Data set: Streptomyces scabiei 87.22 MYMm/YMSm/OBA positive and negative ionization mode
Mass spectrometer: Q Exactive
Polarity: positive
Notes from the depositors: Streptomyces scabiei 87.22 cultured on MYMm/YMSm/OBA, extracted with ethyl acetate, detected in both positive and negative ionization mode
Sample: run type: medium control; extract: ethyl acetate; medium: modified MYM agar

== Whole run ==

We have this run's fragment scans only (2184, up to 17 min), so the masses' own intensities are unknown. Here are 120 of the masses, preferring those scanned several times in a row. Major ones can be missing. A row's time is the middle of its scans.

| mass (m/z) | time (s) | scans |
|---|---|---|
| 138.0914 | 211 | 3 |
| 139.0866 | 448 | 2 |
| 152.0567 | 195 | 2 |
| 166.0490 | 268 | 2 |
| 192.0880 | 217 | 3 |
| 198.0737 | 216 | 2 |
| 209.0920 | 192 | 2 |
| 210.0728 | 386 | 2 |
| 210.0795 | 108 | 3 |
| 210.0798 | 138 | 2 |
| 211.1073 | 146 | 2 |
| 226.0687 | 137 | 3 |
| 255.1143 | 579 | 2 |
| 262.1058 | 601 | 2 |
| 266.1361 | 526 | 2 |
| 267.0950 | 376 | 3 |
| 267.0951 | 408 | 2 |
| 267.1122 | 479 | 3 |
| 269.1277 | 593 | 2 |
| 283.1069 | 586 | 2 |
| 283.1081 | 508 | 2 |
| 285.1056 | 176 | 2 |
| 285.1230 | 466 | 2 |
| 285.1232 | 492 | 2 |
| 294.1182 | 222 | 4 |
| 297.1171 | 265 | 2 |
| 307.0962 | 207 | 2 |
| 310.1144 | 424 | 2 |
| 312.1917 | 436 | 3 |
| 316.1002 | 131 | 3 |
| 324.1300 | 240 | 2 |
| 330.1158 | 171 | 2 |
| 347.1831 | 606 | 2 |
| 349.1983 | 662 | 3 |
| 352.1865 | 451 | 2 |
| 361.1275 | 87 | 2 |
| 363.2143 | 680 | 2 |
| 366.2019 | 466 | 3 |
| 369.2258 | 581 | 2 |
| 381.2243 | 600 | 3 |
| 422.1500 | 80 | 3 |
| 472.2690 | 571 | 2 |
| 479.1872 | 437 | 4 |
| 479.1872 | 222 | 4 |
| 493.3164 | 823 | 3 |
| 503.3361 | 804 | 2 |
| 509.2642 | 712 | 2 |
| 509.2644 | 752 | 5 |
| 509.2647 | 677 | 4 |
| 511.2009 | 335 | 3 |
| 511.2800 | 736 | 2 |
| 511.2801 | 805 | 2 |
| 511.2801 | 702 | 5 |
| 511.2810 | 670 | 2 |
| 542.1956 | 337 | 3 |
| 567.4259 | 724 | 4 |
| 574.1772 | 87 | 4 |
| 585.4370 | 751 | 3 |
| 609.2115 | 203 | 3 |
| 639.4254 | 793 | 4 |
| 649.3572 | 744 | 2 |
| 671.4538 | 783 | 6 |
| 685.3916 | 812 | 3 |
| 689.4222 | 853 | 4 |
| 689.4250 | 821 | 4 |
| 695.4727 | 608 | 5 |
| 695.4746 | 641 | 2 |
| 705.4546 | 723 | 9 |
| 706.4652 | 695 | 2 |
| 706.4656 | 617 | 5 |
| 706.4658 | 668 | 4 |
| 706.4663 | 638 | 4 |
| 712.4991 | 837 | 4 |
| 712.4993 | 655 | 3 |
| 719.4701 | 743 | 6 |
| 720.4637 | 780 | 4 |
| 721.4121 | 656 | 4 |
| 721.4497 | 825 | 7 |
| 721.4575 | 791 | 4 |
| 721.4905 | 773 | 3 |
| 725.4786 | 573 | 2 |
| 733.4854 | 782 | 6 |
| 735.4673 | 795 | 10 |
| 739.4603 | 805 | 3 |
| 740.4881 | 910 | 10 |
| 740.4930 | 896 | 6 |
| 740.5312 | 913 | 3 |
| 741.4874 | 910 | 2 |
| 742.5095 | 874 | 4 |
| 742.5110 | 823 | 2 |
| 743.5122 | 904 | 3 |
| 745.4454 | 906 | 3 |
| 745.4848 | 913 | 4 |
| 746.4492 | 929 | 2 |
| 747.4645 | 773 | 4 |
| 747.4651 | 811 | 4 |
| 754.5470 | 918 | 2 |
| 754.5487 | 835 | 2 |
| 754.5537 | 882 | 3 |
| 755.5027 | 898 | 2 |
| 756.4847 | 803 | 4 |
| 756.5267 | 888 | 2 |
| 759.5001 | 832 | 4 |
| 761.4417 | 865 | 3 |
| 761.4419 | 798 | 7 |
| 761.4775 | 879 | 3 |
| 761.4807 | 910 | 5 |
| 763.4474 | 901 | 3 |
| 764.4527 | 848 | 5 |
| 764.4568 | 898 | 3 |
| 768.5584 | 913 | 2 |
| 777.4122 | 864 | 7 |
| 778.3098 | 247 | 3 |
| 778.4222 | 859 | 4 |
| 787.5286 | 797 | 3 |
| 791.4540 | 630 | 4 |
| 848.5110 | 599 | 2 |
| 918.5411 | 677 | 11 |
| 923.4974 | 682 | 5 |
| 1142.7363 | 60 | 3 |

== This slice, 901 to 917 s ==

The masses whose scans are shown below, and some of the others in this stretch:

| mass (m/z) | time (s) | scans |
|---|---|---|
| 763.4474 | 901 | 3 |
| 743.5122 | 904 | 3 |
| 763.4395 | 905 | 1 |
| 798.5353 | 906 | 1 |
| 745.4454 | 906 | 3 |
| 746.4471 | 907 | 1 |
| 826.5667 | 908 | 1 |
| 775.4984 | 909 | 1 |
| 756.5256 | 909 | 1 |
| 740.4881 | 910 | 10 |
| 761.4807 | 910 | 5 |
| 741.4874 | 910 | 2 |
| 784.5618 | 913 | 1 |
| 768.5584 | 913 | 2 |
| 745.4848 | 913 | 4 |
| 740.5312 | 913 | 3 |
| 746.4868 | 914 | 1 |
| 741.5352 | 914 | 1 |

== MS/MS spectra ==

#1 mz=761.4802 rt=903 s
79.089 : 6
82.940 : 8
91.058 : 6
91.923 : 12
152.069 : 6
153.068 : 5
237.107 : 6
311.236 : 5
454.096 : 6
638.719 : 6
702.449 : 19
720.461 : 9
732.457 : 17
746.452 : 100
The ion is C41H70NaO11+. This scan alone may not settle the call.

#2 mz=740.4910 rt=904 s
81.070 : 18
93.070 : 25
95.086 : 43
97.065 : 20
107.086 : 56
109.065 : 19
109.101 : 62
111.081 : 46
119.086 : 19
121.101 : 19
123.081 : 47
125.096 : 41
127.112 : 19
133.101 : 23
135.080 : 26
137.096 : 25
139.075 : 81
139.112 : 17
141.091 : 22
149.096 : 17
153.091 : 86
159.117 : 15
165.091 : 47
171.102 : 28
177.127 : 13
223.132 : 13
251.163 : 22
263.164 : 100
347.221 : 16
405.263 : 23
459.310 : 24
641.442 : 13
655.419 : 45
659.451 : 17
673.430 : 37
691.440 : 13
Likely formula C40H66O11 ([M+NH4]+, ion C40H70NO11+).
Assigned peaks: 673.430 = C39H61O9+; 659.451 = C39H63O8+; 655.419 = C39H59O8+; 641.442 = C39H61O7+; 405.263 = C24H37O5+; 263.164 = C16H23O3+; 223.132 = C13H19O3+; 177.127 = C12H17O+; 171.102 = C9H15O3+; 165.091 = C10H13O2+; 159.117 = C12H15+; 153.091 = C9H13O2+; 149.096 = C10H13O+; 141.091 = C8H13O2+; 139.112 = C9H15O+; 139.075 = C8H11O2+; 137.096 = C9H13O+; 135.080 = C9H11O+; 133.101 = C10H13+; 127.112 = C8H15O+; 125.096 = C8H13O+; 123.081 = C8H11O+; 121.101 = C9H13+; 119.086 = C9H11+; 111.081 = C7H11O+; 109.101 = C8H13+; 109.065 = C7H9O+; 107.086 = C8H11+; 97.065 = C6H9O+; 95.086 = C7H11+; 93.070 = C7H9+; 81.070 = C6H9+

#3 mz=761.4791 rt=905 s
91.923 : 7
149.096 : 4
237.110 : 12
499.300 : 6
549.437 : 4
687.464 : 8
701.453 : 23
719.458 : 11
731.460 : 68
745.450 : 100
Tentative composition C41H70NaO11+. This scan alone may not settle the call.
Assigned peaks: 745.450 = C40H66NaO11+ (CH4 lost); 549.437 = C30H61O8+; 237.110 = C11H18NaO4+; 149.096 = C10H13O+

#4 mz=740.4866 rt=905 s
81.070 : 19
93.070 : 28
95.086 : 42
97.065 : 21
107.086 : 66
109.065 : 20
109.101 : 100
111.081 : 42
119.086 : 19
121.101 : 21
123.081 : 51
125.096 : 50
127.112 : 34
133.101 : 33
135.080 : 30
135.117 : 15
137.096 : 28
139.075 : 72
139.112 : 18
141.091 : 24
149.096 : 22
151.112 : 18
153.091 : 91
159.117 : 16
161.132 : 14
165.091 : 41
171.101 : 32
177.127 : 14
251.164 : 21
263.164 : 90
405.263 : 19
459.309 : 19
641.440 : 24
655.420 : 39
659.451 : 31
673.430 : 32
Tentative formulas, best first: C40H71NO9P+, score 0.80. Top candidate: [M+H]+ of C40H70NO9P. Under C40H71NO9P+: assigned product ions: 459.309 C21H48O8P+, 263.164 C16H23O3+, 251.164 C15H23O3+, 177.127 C12H17O+, 171.101 C9H15O3+, 165.091 C10H13O2+, 161.132 C12H17+, 159.117 C12H15+, 153.091 C9H13O2+, 151.112 C10H15O+, 149.096 C10H13O+, 141.091 C8H13O2+, 139.112 C9H15O+, 139.075 C8H11O2+, 137.096 C9H13O+, 135.117 C10H15+, 135.080 C9H11O+, 133.101 C10H13+, 127.112 C8H15O+, 125.096 C8H13O+, 123.081 C8H11O+, 121.101 C9H13+, 119.086 C9H11+, 111.081 C7H11O+, 109.101 C8H13+, 109.065 C7H9O+, 107.086 C8H11+, 97.065 C6H9O+, 95.086 C7H11+, 93.070 C7H9+, 81.070 C6H9+.

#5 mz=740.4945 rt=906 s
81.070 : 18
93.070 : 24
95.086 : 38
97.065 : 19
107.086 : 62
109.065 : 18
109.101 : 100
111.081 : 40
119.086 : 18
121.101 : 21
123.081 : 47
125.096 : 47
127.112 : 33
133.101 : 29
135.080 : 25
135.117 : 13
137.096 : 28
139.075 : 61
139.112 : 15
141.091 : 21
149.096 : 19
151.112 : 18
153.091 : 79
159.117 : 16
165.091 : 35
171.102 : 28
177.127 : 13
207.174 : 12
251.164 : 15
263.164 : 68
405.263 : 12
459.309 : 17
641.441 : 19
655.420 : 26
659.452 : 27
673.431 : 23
Likely formula C40H66O11 ([M+NH4]+, ion C40H70NO11+).
Assigned peaks: 673.431 = C39H61O9+; 659.452 = C39H63O8+; 655.420 = C39H59O8+; 641.441 = C39H61O7+; 263.164 = C16H23O3+; 251.164 = C15H23O3+; 207.174 = C14H23O+; 177.127 = C12H17O+; 171.102 = C9H15O3+; 165.091 = C10H13O2+; 159.117 = C12H15+; 153.091 = C9H13O2+; 151.112 = C10H15O+; 149.096 = C10H13O+; 141.091 = C8H13O2+; 139.112 = C9H15O+; 139.075 = C8H11O2+; 137.096 = C9H13O+; 135.117 = C10H15+; 135.080 = C9H11O+; 133.101 = C10H13+; 127.112 = C8H15O+; 125.096 = C8H13O+; 123.081 = C8H11O+; 121.101 = C9H13+; 119.086 = C9H11+; 111.081 = C7H11O+; 109.101 = C8H13+; 109.065 = C7H9O+; 107.086 = C8H11+; 97.065 = C6H9O+; 95.086 = C7H11+; 93.070 = C7H9+; 81.070 = C6H9+

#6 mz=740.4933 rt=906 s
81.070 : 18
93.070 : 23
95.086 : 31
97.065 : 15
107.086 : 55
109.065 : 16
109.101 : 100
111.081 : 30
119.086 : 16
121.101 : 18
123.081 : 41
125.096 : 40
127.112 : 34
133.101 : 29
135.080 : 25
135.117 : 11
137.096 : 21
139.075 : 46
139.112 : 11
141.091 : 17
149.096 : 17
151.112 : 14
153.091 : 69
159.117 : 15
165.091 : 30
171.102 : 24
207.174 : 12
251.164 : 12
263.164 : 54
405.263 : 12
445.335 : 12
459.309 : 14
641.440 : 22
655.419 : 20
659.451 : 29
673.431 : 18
Likely formula C40H66O11 ([M+NH4]+, ion C40H70NO11+).
Assigned peaks: 673.431 = C39H61O9+; 659.451 = C39H63O8+; 641.440 = C39H61O7+; 405.263 = C24H37O5+; 263.164 = C16H23O3+; 251.164 = C15H23O3+; 207.174 = C14H23O+; 171.102 = C9H15O3+; 165.091 = C10H13O2+; 159.117 = C12H15+; 153.091 = C9H13O2+; 151.112 = C10H15O+; 149.096 = C10H13O+; 141.091 = C8H13O2+; 139.112 = C9H15O+; 139.075 = C8H11O2+; 137.096 = C9H13O+; 135.117 = C10H15+; 135.080 = C9H11O+; 133.101 = C10H13+; 127.112 = C8H15O+; 125.096 = C8H13O+; 123.081 = C8H11O+; 121.101 = C9H13+; 119.086 = C9H11+; 111.081 = C7H11O+; 109.101 = C8H13+; 109.065 = C7H9O+; 107.086 = C8H11+; 97.065 = C6H9O+; 95.086 = C7H11+; 93.070 = C7H9+; 81.070 = C6H9+

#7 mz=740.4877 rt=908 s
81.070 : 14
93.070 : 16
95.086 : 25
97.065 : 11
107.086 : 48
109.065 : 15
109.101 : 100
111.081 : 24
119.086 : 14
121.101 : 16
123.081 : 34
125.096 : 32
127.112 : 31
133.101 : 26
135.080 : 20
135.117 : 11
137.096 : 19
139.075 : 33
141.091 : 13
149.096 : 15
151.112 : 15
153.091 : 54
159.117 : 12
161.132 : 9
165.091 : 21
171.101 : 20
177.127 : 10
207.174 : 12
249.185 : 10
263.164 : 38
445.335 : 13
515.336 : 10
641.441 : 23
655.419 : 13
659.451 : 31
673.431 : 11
By mass alone: 171.101 C9H15O3+, 161.132 C12H17+, 159.117 C12H15+, 151.112 C10H15O+, 149.096 C10H13O+, 141.091 C8H13O2+, 137.096 C9H13O+, 135.117 C10H15+, 135.080 C9H11O+, 133.101 C10H13+, 127.112 C8H15O+, 125.096 C8H13O+, 123.081 C8H11O+, 121.101 C9H13+, 119.086 C9H11+, 111.081 C7H11O+, 109.101 C8H13+, 109.065 C7H9O+, 107.086 C8H11+, 97.065 C6H9O+, 95.086 C7H11+, 93.070 C7H9+, 81.070 C6H9+. Tentative formulas, best first: C40H71NO9P+, score 0.24.

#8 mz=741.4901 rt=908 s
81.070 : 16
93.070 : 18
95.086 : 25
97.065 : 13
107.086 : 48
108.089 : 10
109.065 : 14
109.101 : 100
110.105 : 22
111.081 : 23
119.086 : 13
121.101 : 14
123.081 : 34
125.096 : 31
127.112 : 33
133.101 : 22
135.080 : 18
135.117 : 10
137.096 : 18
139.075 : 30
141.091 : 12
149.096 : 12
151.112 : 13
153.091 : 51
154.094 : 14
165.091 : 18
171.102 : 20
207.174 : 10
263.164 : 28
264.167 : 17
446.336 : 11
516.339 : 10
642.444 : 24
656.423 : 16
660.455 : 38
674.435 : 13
By mass alone: 171.102 C9H15O3+, 151.112 C10H15O+, 149.096 C10H13O+, 141.091 C8H13O2+, 137.096 C9H13O+, 135.117 C10H15+, 135.080 C9H11O+, 133.101 C10H13+, 127.112 C8H15O+, 125.096 C8H13O+, 123.081 C8H11O+, 121.101 C9H13+, 119.086 C9H11+, 111.081 C7H11O+, 109.101 C8H13+, 109.065 C7H9O+, 107.086 C8H11+, 97.065 C6H9O+, 95.086 C7H11+, 93.070 C7H9+, 81.070 C6H9+. Tentative formulas, best first: C39H69N2O11+, score 0.20.

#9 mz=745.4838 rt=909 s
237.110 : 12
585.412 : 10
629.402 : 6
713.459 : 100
Likely formula C41H70O10 ([M+Na]+, ion C41H70NaO10+).
Ranked candidates for C41H70O10 [M+Na]+: 0.09 COC1CC(CC2CCC(C)C(C(C)C(=O)O)O2)OC2(OC(C)(C3CCC(C)(C4OC(C5OC(C)(OC)C(C)CC5C)CC4C)O3)CC2C)C1C (in silico); 0.07 Nigericin, (28S)-, COC1CC(CC2CCC(C)C(C(C)C(C)=O)O2)OC2(OC(C)(C3CCC(C)(C4OC(C5OC(O)(CO)C(C)CC5C)CC4C)O3)CC2C)C1C; 0.05 Grisorixin methyl ester, COC(=O)C(C)C1OC(CC2CC(OC)C(C)C3(O2)OC(C)(C2CCC(C)(C4OC(C5OC(C)(O)C(C)CC5C)CC4C)O2)CC3C)CCC1C; 0.03 COC1CC(CC(O)CCC(C)C=C(C)C(=O)O)OC2(OC(C)(C3CCC(C)(C4OC(C5OC(C)(OC)C(C)CC5C)CC4C)O3)CC2C)C1C (in silico); 0.76 something else
Assigned peaks: 713.459 = C40H66NaO9+ (CH4O lost); 629.402 = C35H58NaO8+; 585.412 = C34H58NaO6+; 237.110 = C11H18NaO4+

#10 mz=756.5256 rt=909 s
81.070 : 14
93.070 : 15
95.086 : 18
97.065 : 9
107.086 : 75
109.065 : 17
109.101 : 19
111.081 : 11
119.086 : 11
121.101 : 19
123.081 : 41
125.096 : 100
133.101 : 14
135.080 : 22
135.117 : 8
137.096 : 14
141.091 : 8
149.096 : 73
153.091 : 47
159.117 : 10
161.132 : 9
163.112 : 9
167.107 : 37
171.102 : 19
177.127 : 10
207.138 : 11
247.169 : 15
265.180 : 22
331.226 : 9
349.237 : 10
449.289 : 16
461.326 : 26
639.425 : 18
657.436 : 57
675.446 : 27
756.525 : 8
[M+NH4]+ of C41H70O11; a weak lead is COCC1(O)OC(C2CC(C)C(C3(C)CCC(C4(C)CC(C)C5(OC(CC6CCC(C)C(C(C)C(=O)O)O6)CC(OC)C5C)O4)O3)O2)C(C)CC1C or something close to it.
Assigned peaks: 756.525 = C41H74NO11+ precursor; 675.446 = C39H63O9+; 657.436 = C39H61O8+; 639.425 = C39H59O7+; 461.326 = C28H45O5+; 449.289 = C26H41O6+; 349.237 = C21H33O4+; 331.226 = C21H31O3+; 265.180 = C16H25O3+; 247.169 = C16H23O2+; 207.138 = C13H19O2+; 177.127 = C12H17O+; 171.102 = C9H15O3+; 167.107 = C10H15O2+; 163.112 = C11H15O+; 161.132 = C12H17+; 159.117 = C12H15+; 153.091 = C9H13O2+; 149.096 = C10H13O+; 141.091 = C8H13O2+; 137.096 = C9H13O+; 135.117 = C10H15+; 135.080 = C9H11O+; 133.101 = C10H13+; 125.096 = C8H13O+; 123.081 = C8H11O+; 121.101 = C9H13+; 119.086 = C9H11+; 111.081 = C7H11O+; 109.101 = C8H13+; 109.065 = C7H9O+; 107.086 = C8H11+; 97.065 = C6H9O+; 95.086 = C7H11+; 93.070 = C7H9+; 81.070 = C6H9+

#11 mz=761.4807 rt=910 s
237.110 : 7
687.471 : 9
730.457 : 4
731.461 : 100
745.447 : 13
Comes out with scan 10, and the two masses fit one molecule, C41H70O11, as [M+NH4]+ there and [M+Na]+ here. That would make the ion C41H70NaO11+.

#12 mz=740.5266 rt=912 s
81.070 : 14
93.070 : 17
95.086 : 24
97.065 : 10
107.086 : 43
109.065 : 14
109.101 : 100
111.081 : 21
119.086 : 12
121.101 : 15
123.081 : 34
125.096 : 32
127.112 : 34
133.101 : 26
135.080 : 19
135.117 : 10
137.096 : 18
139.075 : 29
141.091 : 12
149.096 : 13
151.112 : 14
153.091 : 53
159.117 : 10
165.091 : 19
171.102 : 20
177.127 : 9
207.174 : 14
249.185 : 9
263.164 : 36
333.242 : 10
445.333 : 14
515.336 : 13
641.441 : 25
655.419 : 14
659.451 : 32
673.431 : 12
Appears at about the same time as scan 9, and together they fit one molecule, C41H70O10, as [M+Na]+ there and [M+NH4]+ here. From this scan alone: By mass alone: 171.102 C9H15O3+, 159.117 C12H15+, 151.112 C10H15O+, 149.096 C10H13O+, 141.091 C8H13O2+, 137.096 C9H13O+, 135.117 C10H15+, 135.080 C9H11O+, 133.101 C10H13+, 127.112 C8H15O+, 125.096 C8H13O+, 123.081 C8H11O+, 121.101 C9H13+, 119.086 C9H11+, 111.081 C7H11O+, 109.101 C8H13+, 109.065 C7H9O+, 107.086 C8H11+, 97.065 C6H9O+, 95.086 C7H11+, 93.070 C7H9+, 81.070 C6H9+. Tentative formulas, best first: C39H75NNaO10+, score 0.14.

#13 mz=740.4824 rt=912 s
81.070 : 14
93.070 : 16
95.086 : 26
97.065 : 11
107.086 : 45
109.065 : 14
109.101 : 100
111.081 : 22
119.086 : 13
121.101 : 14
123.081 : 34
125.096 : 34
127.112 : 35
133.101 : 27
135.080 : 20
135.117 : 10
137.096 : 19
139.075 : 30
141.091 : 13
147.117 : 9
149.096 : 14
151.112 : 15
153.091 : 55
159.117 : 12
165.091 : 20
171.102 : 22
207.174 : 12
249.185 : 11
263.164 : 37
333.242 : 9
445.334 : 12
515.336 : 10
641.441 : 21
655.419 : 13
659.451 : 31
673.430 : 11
By mass alone: 171.102 C9H15O3+, 159.117 C12H15+, 151.112 C10H15O+, 149.096 C10H13O+, 147.117 C11H15+, 141.091 C8H13O2+, 137.096 C9H13O+, 135.117 C10H15+, 135.080 C9H11O+, 133.101 C10H13+, 127.112 C8H15O+, 125.096 C8H13O+, 123.081 C8H11O+, 121.101 C9H13+, 119.086 C9H11+, 111.081 C7H11O+, 109.101 C8H13+, 109.065 C7H9O+, 107.086 C8H11+, 97.065 C6H9O+, 95.086 C7H11+, 93.070 C7H9+, 81.070 C6H9+.

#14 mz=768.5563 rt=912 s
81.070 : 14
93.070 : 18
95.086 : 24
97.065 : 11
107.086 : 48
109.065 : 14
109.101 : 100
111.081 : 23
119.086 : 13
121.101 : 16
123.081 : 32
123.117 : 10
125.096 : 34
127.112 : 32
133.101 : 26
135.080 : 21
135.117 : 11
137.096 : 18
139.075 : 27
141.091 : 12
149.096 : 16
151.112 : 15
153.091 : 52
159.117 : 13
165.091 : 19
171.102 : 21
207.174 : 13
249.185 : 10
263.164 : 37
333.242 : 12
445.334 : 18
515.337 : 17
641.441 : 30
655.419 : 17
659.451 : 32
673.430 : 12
By mass alone: 171.102 C9H15O3+, 159.117 C12H15+, 151.112 C10H15O+, 149.096 C10H13O+, 141.091 C8H13O2+, 137.096 C9H13O+, 135.117 C10H15+, 135.080 C9H11O+, 133.101 C10H13+, 127.112 C8H15O+, 125.096 C8H13O+, 123.117 C9H15+, 123.081 C8H11O+, 121.101 C9H13+, 119.086 C9H11+, 111.081 C7H11O+, 109.101 C8H13+, 109.065 C7H9O+, 107.086 C8H11+, 97.065 C6H9O+, 95.086 C7H11+, 93.070 C7H9+, 81.070 C6H9+.

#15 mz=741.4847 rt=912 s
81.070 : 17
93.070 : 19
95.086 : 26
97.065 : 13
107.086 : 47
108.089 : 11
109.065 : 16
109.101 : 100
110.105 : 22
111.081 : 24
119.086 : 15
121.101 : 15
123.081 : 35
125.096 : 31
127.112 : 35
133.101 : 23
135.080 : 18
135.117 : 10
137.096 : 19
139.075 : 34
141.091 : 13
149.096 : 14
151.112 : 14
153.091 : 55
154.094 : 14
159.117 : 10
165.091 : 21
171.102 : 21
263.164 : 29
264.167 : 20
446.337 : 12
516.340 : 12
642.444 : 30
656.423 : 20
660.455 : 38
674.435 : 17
By mass alone: 171.102 C9H15O3+, 159.117 C12H15+, 151.112 C10H15O+, 149.096 C10H13O+, 141.091 C8H13O2+, 137.096 C9H13O+, 135.117 C10H15+, 135.080 C9H11O+, 133.101 C10H13+, 127.112 C8H15O+, 125.096 C8H13O+, 123.081 C8H11O+, 121.101 C9H13+, 119.086 C9H11+, 111.081 C7H11O+, 109.101 C8H13+, 109.065 C7H9O+, 107.086 C8H11+, 97.065 C6H9O+, 95.086 C7H11+, 93.070 C7H9+, 81.070 C6H9+.

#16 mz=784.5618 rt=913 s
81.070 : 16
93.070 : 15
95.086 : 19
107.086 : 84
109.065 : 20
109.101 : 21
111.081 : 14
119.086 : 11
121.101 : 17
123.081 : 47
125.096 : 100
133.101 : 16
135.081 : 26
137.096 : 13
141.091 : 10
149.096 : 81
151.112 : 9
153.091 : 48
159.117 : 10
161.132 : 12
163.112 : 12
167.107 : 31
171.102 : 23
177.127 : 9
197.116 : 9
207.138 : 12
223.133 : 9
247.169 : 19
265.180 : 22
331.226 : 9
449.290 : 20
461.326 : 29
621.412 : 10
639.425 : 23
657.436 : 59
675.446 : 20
By mass alone: 171.102 C9H15O3+, 163.112 C11H15O+, 161.132 C12H17+, 159.117 C12H15+, 151.112 C10H15O+, 149.096 C10H13O+, 141.091 C8H13O2+, 137.096 C9H13O+, 135.081 C9H11O+, 133.101 C10H13+, 125.096 C8H13O+, 123.081 C8H11O+, 121.101 C9H13+, 119.086 C9H11+, 111.081 C7H11O+, 109.101 C8H13+, 109.065 C7H9O+, 107.086 C8H11+, 95.086 C7H11+, 93.070 C7H9+, 81.070 C6H9+.

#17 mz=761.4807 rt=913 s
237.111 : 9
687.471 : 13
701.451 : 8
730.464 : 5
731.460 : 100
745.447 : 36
Elutes with scan 10, and the two masses fit one molecule, C41H70O11, as [M+NH4]+ there and [M+Na]+ here. The ion is then C41H70NaO11+.

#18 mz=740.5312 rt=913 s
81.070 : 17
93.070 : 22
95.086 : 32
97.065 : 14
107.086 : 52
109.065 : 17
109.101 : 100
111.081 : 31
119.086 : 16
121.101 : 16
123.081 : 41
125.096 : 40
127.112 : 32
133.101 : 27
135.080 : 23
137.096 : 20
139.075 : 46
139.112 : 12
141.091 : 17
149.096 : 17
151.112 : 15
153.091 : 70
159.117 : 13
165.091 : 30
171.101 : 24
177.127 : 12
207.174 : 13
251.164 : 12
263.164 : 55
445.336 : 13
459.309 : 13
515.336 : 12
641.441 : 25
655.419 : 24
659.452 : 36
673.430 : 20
Appears at about the same time as scan 9, and together they fit one molecule, C41H70O10, as [M+Na]+ there and [M+NH4]+ here. The ion is then C41H74NO10+.
Assigned peaks: 659.452 = C39H63O8+; 641.441 = C39H61O7+; 263.164 = C16H23O3+; 251.164 = C15H23O3+; 207.174 = C14H23O+; 177.127 = C12H17O+; 171.101 = C9H15O3+; 165.091 = C10H13O2+; 159.117 = C12H15+; 153.091 = C9H13O2+; 151.112 = C10H15O+; 149.096 = C10H13O+; 141.091 = C8H13O2+; 139.112 = C9H15O+; 139.075 = C8H11O2+; 137.096 = C9H13O+; 135.080 = C9H11O+; 133.101 = C10H13+; 127.112 = C8H15O+; 125.096 = C8H13O+; 123.081 = C8H11O+; 121.101 = C9H13+; 119.086 = C9H11+; 111.081 = C7H11O+; 109.101 = C8H13+; 109.065 = C7H9O+; 107.086 = C8H11+; 97.065 = C6H9O+; 95.086 = C7H11+; 93.070 = C7H9+; 81.070 = C6H9+

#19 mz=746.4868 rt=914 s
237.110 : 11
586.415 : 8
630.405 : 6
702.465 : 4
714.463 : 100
Tentative composition C41H70NaO10+. What was isolated is the M+1 isotope of that ion.

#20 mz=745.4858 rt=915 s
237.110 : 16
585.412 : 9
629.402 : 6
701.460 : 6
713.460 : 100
Likely formula C41H70O10 ([M+Na]+, ion C41H70NaO10+).
Ranked candidates for C41H70O10 [M+Na]+: 0.09 COC1CC(CC2CCC(C)C(C(C)C(=O)O)O2)OC2(OC(C)(C3CCC(C)(C4OC(C5OC(C)(OC)C(C)CC5C)CC4C)O3)CC2C)C1C (in silico); 0.07 Nigericin, (28S)-, COC1CC(CC2CCC(C)C(C(C)C(C)=O)O2)OC2(OC(C)(C3CCC(C)(C4OC(C5OC(O)(CO)C(C)CC5C)CC4C)O3)CC2C)C1C; 0.05 Grisorixin methyl ester, COC(=O)C(C)C1OC(CC2CC(OC)C(C)C3(O2)OC(C)(C2CCC(C)(C4OC(C5OC(C)(O)C(C)CC5C)CC4C)O2)CC3C)CCC1C; 0.03 COC1CC(CC(O)CCC(C)C=C(C)C(=O)O)OC2(OC(C)(C3CCC(C)(C4OC(C5OC(C)(OC)C(C)CC5C)CC4C)O3)CC2C)C1C (in silico); 0.76 something else
Assigned peaks: 713.460 = C40H66NaO9+ (CH4O lost); 701.460 = C39H66NaO9+ (C2H4O lost); 629.402 = C35H58NaO8+; 585.412 = C34H58NaO6+; 237.110 = C11H18NaO4+

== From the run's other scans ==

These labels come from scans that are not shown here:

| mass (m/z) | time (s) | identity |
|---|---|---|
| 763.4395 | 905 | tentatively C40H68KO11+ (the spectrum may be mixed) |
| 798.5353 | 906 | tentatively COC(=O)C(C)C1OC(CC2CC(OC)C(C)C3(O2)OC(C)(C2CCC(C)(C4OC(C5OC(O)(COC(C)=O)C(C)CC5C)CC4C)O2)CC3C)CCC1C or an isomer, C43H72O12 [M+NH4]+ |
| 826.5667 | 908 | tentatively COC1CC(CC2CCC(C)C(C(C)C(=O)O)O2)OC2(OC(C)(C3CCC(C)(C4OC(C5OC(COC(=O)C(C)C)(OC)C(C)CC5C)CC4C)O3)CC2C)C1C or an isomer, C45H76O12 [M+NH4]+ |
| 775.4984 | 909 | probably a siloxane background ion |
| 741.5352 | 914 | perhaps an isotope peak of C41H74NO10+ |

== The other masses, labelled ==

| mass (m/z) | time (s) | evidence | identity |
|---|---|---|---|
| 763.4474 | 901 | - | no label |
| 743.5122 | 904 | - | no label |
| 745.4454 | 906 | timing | probably [M+Na]+ of the molecule that gives 740.4881 (C40H66O11) |
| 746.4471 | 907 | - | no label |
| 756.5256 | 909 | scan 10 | tentatively COCC1(O)OC(C2CC(C)C(C3(C)CCC(C4(C)CC(C)C5(OC(CC6CCC(C)C(C(C)C(=O)O)O6)CC(OC)C5C)O4)O3)O2)C(C)CC1C or an isomer, C41H70O11 [M+NH4]+ |
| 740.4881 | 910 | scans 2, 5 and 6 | probably C40H66O11 [M+NH4]+ |
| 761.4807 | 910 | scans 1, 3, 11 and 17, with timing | probably [M+Na]+ of the molecule that gives 756.5256 (C41H70O11) |
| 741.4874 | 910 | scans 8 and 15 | no label |
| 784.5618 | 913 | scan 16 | no label |
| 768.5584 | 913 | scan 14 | no label |
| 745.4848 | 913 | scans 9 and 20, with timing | probably [M+Na]+ of the molecule that gives 740.5312 (C41H70O10) |
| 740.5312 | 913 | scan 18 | probably C41H70O10 [M+NH4]+ |
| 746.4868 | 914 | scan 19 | perhaps an isotope peak of C41H70NaO10+ |

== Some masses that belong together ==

- At 909 s, 2 masses probably come from one molecule, tentatively COCC1(O)OC(C2CC(C)C(C3(C)CCC(C4(C)CC(C)C5(OC(CC6CCC(C)C(C(C)C(=O)O)O6)CC(OC)C5C)O4)O3)O2)C(C)CC1C or an isomer (C41H70O11): 756.5256 [M+NH4]+ and 761.4807 [M+Na]+.
- At 910 s, 2 masses probably come from one molecule, C40H66O11: 740.4881 [M+NH4]+ and 745.4454 [M+Na]+.
- At 913 s, 2 masses probably come from one molecule, C41H70O10: 740.5312 [M+NH4]+ and 745.4848 [M+Na]+.